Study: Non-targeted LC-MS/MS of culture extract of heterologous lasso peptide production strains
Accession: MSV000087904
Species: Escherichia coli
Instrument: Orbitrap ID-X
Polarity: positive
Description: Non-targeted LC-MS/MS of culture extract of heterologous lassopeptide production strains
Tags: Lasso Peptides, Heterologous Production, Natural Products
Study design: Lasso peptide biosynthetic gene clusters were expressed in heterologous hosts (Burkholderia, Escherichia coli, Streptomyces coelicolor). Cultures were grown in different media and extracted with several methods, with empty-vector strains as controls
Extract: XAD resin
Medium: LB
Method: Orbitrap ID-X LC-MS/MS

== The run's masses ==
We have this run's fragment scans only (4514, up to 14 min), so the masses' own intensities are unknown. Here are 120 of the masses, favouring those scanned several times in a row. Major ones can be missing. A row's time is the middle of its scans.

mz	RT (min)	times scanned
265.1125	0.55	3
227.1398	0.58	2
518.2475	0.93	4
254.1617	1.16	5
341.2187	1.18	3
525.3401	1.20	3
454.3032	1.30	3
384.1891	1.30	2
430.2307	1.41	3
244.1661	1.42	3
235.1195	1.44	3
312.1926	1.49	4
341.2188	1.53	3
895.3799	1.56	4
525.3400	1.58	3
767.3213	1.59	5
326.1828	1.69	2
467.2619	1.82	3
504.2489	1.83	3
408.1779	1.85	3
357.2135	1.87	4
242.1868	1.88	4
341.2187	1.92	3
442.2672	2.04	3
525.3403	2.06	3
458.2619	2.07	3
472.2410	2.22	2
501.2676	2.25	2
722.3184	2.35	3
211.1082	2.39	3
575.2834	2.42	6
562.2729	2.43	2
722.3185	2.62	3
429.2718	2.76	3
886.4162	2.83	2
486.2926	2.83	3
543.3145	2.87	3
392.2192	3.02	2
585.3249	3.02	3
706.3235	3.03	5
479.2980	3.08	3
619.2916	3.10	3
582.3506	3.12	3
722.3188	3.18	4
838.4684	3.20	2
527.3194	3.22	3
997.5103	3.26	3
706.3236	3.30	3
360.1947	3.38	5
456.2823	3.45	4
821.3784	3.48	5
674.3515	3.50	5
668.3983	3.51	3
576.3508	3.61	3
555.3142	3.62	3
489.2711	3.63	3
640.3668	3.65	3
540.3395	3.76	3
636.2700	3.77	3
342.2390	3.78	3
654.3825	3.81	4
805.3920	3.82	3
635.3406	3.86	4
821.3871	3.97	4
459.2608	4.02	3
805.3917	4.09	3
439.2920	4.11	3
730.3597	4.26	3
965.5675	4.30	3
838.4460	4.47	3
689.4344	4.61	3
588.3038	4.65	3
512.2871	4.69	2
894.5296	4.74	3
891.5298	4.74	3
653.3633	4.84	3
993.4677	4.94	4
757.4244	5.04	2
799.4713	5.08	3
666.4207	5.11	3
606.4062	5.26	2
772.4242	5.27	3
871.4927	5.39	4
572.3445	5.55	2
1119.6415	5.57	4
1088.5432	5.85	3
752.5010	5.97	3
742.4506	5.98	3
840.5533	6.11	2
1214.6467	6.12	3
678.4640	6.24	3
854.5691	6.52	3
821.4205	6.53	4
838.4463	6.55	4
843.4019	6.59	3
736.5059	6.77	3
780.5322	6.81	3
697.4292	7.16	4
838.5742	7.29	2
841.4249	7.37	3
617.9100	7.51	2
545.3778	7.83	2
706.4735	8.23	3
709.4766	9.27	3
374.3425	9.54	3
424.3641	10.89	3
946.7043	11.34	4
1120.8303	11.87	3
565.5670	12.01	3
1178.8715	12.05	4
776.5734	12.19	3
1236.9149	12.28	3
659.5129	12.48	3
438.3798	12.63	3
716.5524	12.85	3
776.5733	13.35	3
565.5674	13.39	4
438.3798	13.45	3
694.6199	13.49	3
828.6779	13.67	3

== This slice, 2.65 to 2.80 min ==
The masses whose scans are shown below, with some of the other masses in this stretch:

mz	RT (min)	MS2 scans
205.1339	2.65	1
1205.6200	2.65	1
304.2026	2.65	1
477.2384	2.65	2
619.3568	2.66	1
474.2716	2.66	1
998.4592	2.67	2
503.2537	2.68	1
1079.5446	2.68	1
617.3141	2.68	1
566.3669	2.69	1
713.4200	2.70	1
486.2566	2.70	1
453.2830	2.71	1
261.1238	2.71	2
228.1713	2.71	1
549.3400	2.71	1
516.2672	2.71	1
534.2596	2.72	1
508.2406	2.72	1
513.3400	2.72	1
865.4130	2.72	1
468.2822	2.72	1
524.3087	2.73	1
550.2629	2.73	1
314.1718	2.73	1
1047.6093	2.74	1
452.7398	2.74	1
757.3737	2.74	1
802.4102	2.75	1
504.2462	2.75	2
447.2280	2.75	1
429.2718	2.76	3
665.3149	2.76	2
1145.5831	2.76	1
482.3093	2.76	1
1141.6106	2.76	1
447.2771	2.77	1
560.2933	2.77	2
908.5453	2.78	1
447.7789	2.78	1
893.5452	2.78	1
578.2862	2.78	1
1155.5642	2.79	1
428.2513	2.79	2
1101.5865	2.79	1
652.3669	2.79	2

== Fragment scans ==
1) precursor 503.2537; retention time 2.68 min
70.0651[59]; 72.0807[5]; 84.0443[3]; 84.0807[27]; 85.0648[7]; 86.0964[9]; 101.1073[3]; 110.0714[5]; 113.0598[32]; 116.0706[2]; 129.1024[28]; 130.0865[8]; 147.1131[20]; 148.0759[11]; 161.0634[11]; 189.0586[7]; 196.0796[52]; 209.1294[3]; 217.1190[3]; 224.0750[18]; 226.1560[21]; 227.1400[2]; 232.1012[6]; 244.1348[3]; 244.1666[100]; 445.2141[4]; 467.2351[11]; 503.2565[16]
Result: Fragments: 244.1666 C11H22N3O3+, 129.1024 C6H13N2O+, 113.0598 C6H9O2+, 70.0651 C4H8N+. C25H35N4O7+ fits the precursor's mass; [M+H]+ of C25H34N4O7. Structure not assigned.

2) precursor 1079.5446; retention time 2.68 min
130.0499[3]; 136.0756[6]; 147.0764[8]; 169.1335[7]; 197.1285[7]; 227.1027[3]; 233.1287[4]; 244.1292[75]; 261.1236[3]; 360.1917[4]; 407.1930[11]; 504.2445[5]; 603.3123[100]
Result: Small ions: 169.1335 C9H17N2O+, 147.0764 C5H11N2O3+, 136.0756 C8H10NO+.

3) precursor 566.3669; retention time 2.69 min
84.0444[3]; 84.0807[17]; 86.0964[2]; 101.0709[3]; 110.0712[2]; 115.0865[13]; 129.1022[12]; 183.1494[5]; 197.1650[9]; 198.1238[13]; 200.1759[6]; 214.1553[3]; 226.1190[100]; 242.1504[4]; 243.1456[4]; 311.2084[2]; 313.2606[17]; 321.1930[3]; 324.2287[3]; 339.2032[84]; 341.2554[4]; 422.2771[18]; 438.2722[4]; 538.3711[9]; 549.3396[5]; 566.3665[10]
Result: Fragment formulas: 422.2771 C21H36N5O4+, 339.2032 C16H27N4O4+, 226.1190 C10H16N3O3+. Ion C27H48N7O6+, likely [M+H]+ of C27H47N7O6; structure open. Confidence 0.98. Class: Carboxylic acids and derivatives.

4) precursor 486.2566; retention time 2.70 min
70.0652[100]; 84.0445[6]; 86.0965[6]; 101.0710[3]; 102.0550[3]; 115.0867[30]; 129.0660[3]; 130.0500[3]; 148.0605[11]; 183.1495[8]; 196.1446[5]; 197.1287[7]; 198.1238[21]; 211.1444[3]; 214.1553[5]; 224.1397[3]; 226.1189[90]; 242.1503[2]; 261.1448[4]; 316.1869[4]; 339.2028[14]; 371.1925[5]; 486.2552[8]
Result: Fragments: 226.1189 C10H16N3O3+, 198.1238 C9H16N3O2+, 183.1495 C10H19N2O+, 148.0605 C5H10NO4+, 115.0867 C5H11N2O+, 70.0652 C4H8N+. Ion C21H36N5O8+, likely [M+H]+ of C21H35N5O8; structure open. Confidence 1.00. Class: Polypeptides.
Ranked candidates for C21H35N5O8 [M+H]+: 0.08 CC(C)CC(NC(=O)C(CCC(N)=O)NC(=O)C1CCCN1)C(=O)NC(CCC(=O)O)C(=O)O (in silico); 0.06 CCC(C)C(NC(=O)C(CCC(N)=O)NC(=O)C1CCCN1)C(=O)NC(CCC(=O)O)C(=O)O (in silico); 0.86 not listed

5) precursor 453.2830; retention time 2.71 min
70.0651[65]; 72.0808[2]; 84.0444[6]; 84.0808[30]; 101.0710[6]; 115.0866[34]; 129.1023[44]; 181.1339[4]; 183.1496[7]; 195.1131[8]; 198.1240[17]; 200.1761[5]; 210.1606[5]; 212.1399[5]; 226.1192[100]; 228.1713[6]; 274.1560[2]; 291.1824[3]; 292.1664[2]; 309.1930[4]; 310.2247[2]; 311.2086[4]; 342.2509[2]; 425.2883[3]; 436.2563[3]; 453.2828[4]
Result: Fragments: 226.1192 C10H16N3O3+, 129.1023 C6H13N2O+, 115.0866 C5H11N2O+, 70.0651 C4H8N+. Ion C21H37N6O5+, likely [M+H]+ of C21H36N6O5; structure open. Confidence 0.99. Class: Carboxylic acids and derivatives.
Ranked candidates for C21H36N6O5 [M+H]+: 0.07 CC(C)C1NC(=O)C(CCCCN)NC(=O)C(CCC(N)=O)NC(=O)C2CCCN2C1=O (in silico); 0.04 CC(C)C1NC(=O)C(CCC(N)=O)NC(=O)C2CCCN2C(=O)C(CCCCN)NC1=O (in silico); 0.89 not listed

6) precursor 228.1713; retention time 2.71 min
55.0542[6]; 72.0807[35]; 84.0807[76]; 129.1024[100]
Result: Peaks explained: 129.1024 C6H13N2O+, 84.0807 C5H10N+, 72.0807 C4H10N+, 55.0542 C4H7+. Composition C11H22N3O2+; not identified further. Confidence 0.98.

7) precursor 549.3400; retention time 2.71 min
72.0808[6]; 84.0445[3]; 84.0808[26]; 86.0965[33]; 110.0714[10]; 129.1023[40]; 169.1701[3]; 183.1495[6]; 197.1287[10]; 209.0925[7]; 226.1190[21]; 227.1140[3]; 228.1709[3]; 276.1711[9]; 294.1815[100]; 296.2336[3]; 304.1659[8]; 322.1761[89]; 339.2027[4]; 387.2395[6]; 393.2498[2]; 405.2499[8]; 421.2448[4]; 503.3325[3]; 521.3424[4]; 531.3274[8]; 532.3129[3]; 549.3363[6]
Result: Appears at about the same time as scan 3, and together they fit one molecule, C27H47N7O6, as [M+H]+ there and [M+H-NH3]+ here. That would make the ion C27H45N6O6+.

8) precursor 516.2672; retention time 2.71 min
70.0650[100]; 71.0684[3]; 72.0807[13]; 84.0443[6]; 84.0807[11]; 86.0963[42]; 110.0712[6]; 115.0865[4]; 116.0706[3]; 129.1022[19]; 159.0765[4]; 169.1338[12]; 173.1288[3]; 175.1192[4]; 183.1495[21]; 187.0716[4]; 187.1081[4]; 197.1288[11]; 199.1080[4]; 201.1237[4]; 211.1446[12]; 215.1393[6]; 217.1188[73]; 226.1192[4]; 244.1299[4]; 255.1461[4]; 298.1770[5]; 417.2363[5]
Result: Fragment formulas: 217.1188 C9H17N2O4+, 183.1495 C10H19N2O+, 129.1022 C6H13N2O+, 86.0963 C5H12N+, 72.0807 C4H10N+, 70.0650 C4H8N+. Ion C22H38N5O9+, likely [M+H]+ of C22H37N5O9; structure open. Confidence 0.98.

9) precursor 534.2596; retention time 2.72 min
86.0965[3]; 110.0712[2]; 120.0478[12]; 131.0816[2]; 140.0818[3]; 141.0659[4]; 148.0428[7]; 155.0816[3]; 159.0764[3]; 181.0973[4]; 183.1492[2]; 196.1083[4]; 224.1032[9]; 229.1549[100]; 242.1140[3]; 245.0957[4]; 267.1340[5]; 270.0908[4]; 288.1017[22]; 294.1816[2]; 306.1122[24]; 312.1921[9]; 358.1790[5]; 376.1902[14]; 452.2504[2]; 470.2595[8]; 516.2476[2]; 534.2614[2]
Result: Assigned ions: 376.1902 C16H30N3O5S+, 306.1122 C11H20N3O5S+, 229.1549 C11H21N2O3+, 120.0478 C4H10NOS+. Ion C22H40N5O8S+, likely [M+H]+ of C22H39N5O8S; structure open. Confidence 0.96.

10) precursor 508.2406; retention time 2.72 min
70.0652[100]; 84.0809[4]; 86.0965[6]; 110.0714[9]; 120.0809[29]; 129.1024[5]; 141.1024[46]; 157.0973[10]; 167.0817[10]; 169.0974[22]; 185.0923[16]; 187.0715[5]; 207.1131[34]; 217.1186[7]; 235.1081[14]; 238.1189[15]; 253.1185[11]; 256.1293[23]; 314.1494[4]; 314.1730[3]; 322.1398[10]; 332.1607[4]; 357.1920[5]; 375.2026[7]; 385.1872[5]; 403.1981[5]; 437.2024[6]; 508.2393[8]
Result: Peaks explained: 256.1293 C11H18N3O4+, 207.1131 C11H15N2O2+, 169.0974 C8H13N2O2+, 141.1024 C7H13N2O+, 120.0809 C8H10N+, 70.0652 C4H8N+. Ion C23H34N5O8+, likely [M+H]+ of C23H33N5O8; structure open. Confidence 0.96. Class: Polypeptides.
Ranked candidates for C23H33N5O8 [M+H]+: 0.20 CC(N)C(=O)N1CCCC1C(=O)NC(CO)C(=O)NC(Cc1ccccc1)C(=O)NC(CO)C(=O)O (in silico); 0.80 not listed

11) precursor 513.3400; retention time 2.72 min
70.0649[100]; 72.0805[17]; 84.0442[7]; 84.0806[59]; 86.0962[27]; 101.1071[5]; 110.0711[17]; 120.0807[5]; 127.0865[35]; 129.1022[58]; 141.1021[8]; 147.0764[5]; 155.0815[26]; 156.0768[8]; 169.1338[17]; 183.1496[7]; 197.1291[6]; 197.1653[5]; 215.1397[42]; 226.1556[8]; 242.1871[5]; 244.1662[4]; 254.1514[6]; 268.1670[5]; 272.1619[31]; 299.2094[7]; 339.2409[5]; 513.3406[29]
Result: Fragment formulas: 215.1397 C10H19N2O3+, 129.1022 C6H13N2O+, 84.0806 C5H10N+, 70.0649 C4H8N+. Ion C24H45N6O6+, likely [M+H]+ of C24H44N6O6; structure open. Confidence 0.98. Class: Polypeptides.

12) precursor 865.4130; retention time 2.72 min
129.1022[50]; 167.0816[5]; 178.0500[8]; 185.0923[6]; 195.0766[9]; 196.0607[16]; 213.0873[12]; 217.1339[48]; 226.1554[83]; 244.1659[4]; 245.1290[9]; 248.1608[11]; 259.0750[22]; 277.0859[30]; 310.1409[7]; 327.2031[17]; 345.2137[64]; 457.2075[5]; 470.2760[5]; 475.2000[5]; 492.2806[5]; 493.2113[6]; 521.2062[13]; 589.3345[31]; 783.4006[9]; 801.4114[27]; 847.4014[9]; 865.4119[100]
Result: Best ion formula, uncertain: C42H57N8O12+. Another ion of the same compound would help confirm this. Confidence 0.55.

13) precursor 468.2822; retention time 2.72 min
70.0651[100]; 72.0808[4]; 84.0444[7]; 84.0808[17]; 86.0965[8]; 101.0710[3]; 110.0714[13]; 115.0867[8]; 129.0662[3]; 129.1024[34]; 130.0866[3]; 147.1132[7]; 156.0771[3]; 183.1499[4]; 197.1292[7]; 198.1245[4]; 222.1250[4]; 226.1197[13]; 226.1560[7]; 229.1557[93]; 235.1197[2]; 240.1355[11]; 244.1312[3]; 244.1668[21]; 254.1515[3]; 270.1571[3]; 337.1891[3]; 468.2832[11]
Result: Assigned product ions: 229.1557 C11H21N2O3+, 70.0651 C4H8N+. Composition C22H38N5O6+; not identified further. Confidence 1.00. Class: Polypeptides.

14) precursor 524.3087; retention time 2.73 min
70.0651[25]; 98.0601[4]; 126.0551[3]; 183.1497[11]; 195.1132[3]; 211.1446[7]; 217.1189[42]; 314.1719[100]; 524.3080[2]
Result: Assigned product ions: 314.1719 C14H24N3O5+, 217.1189 C9H17N2O4+, 183.1497 C10H19N2O+, 70.0651 C4H8N+. Ion C25H42N5O7+, likely [M+H]+ of C25H41N5O7; structure open. Confidence 0.99.
Ranked candidates for C25H41N5O7 [M+H]+: 0.16 CCC(C)C(NC(=O)C1CCCN1)C(=O)N1CCCC1C(=O)N1CCCC1C(=O)NC(C(=O)O)C(C)O (in silico); 0.08 CC(C)CC(NC(=O)C1CCCN1)C(=O)N1CCCC1C(=O)N1CCCC1C(=O)NC(C(=O)O)C(C)O (in silico); 0.76 not listed

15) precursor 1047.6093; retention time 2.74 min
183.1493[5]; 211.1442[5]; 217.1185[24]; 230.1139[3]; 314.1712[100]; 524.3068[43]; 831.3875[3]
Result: Elutes with scan 14, and together they fit one molecule, C25H41N5O7, as [M+H]+ there and [2M+H]+ here. So this ion is probably C50H83N10O14+.

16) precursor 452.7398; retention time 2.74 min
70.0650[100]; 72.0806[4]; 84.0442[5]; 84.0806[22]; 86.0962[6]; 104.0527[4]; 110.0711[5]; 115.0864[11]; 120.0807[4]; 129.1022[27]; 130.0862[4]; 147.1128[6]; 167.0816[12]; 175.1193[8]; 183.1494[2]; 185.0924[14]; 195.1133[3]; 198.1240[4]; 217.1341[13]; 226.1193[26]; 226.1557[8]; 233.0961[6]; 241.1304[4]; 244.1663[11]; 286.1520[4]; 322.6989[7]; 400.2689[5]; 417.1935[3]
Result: Small ions: 167.0816 C8H11N2O2+, 129.1022 C6H13N2O+, 115.0864 C5H11N2O+, 84.0806 C5H10N+, 70.0650 C4H8N+.

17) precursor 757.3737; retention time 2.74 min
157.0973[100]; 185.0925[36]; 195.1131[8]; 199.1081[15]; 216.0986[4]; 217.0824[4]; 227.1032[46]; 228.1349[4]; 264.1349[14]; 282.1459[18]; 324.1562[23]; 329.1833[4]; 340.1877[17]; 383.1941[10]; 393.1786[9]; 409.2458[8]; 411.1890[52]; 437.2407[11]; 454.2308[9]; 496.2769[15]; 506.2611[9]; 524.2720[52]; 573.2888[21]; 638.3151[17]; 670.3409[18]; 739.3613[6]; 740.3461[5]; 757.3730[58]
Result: Assigned product ions: 185.0925 C8H13N2O3+, 157.0973 C7H13N2O2+. Ion C32H53N8O13+, likely [M+H]+ of C32H52N8O13; structure open. Confidence 0.96. Class: Polypeptides.

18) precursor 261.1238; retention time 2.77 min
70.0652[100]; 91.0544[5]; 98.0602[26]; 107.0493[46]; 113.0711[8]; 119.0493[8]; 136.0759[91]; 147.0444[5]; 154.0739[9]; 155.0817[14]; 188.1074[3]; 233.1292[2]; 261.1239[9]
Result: Marker ions: 136.0759 tyrosine immonium, 107.0493 hydroxybenzyl, 70.0652 pyrrolinium (proline/pyrrolidine immonium). Putatively cyclo(tyrosyl-prolyl) (C14H16N2O3, [M+H]+): O=C1C(Cc2ccc(O)cc2)N=C(O)C2CCCN12 No standard was run, so an isomer is possible. Class: Organic acids and derivatives > Carboxylic acids and derivatives.

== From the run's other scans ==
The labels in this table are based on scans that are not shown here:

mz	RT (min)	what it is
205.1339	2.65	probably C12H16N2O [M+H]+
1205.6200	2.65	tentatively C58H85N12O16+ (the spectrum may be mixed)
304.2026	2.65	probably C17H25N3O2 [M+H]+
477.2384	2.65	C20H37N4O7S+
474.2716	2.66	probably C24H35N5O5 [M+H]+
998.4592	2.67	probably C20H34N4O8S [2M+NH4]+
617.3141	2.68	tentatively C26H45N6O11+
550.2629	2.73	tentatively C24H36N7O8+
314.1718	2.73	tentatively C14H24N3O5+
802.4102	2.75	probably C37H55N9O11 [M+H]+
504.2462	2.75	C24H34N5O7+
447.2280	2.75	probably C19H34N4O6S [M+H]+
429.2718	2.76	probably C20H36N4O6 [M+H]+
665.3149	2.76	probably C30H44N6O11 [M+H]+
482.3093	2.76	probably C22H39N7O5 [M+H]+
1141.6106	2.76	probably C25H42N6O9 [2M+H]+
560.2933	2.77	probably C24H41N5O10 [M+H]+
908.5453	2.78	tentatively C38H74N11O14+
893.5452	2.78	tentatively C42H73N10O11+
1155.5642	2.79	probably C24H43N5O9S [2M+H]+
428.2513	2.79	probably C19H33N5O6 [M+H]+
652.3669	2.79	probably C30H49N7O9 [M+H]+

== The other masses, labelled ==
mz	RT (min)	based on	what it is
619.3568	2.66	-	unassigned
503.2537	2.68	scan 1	probably C25H34N4O7 [M+H]+
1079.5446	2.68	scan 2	unassigned
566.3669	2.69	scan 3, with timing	probably [M+NH4]+ of the molecule that gives 549.3400 (C27H44N6O6)
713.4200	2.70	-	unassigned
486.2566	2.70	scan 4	probably C21H35N5O8 [M+H]+
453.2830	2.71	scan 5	probably C21H36N6O5 [M+H]+
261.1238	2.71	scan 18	putatively cyclo(tyrosyl-prolyl), C14H16N2O3 [M+H]+
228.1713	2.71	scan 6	C11H22N3O2+
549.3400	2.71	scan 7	probably C27H44N6O6 [M+H]+
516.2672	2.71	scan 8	probably C22H37N5O9 [M+H]+
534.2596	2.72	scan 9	probably C22H39N5O8S [M+H]+
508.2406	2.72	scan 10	probably C23H33N5O8 [M+H]+
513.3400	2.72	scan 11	probably C24H44N6O6 [M+H]+
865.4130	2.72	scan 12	tentatively C42H57N8O12+
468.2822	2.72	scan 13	C22H38N5O6+
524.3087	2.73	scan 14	probably C25H41N5O7 [M+H]+
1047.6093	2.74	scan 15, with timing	probably [2M+H]+ of the molecule that gives 524.3087 (C25H41N5O7)
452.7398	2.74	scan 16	unassigned
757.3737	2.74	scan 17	probably C32H52N8O13 [M+H]+
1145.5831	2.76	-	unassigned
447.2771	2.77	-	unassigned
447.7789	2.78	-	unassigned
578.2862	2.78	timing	probably [M+H]+ of the molecule that gives 1155.5642 (C24H43N5O9S)
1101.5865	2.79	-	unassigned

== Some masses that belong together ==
- At 2.71 min, 2 masses probably come from one molecule, C27H44N6O6: 549.3400 [M+H]+ and 566.3669 [M+NH4]+.
- At 2.73 min, 2 masses probably come from one molecule, C25H41N5O7: 524.3087 [M+H]+ and 1047.6093 [2M+H]+.
- At 2.79 min, 2 masses probably come from one molecule, C24H43N5O9S: 1155.5642 [2M+H]+ and 578.2862 [M+H]+.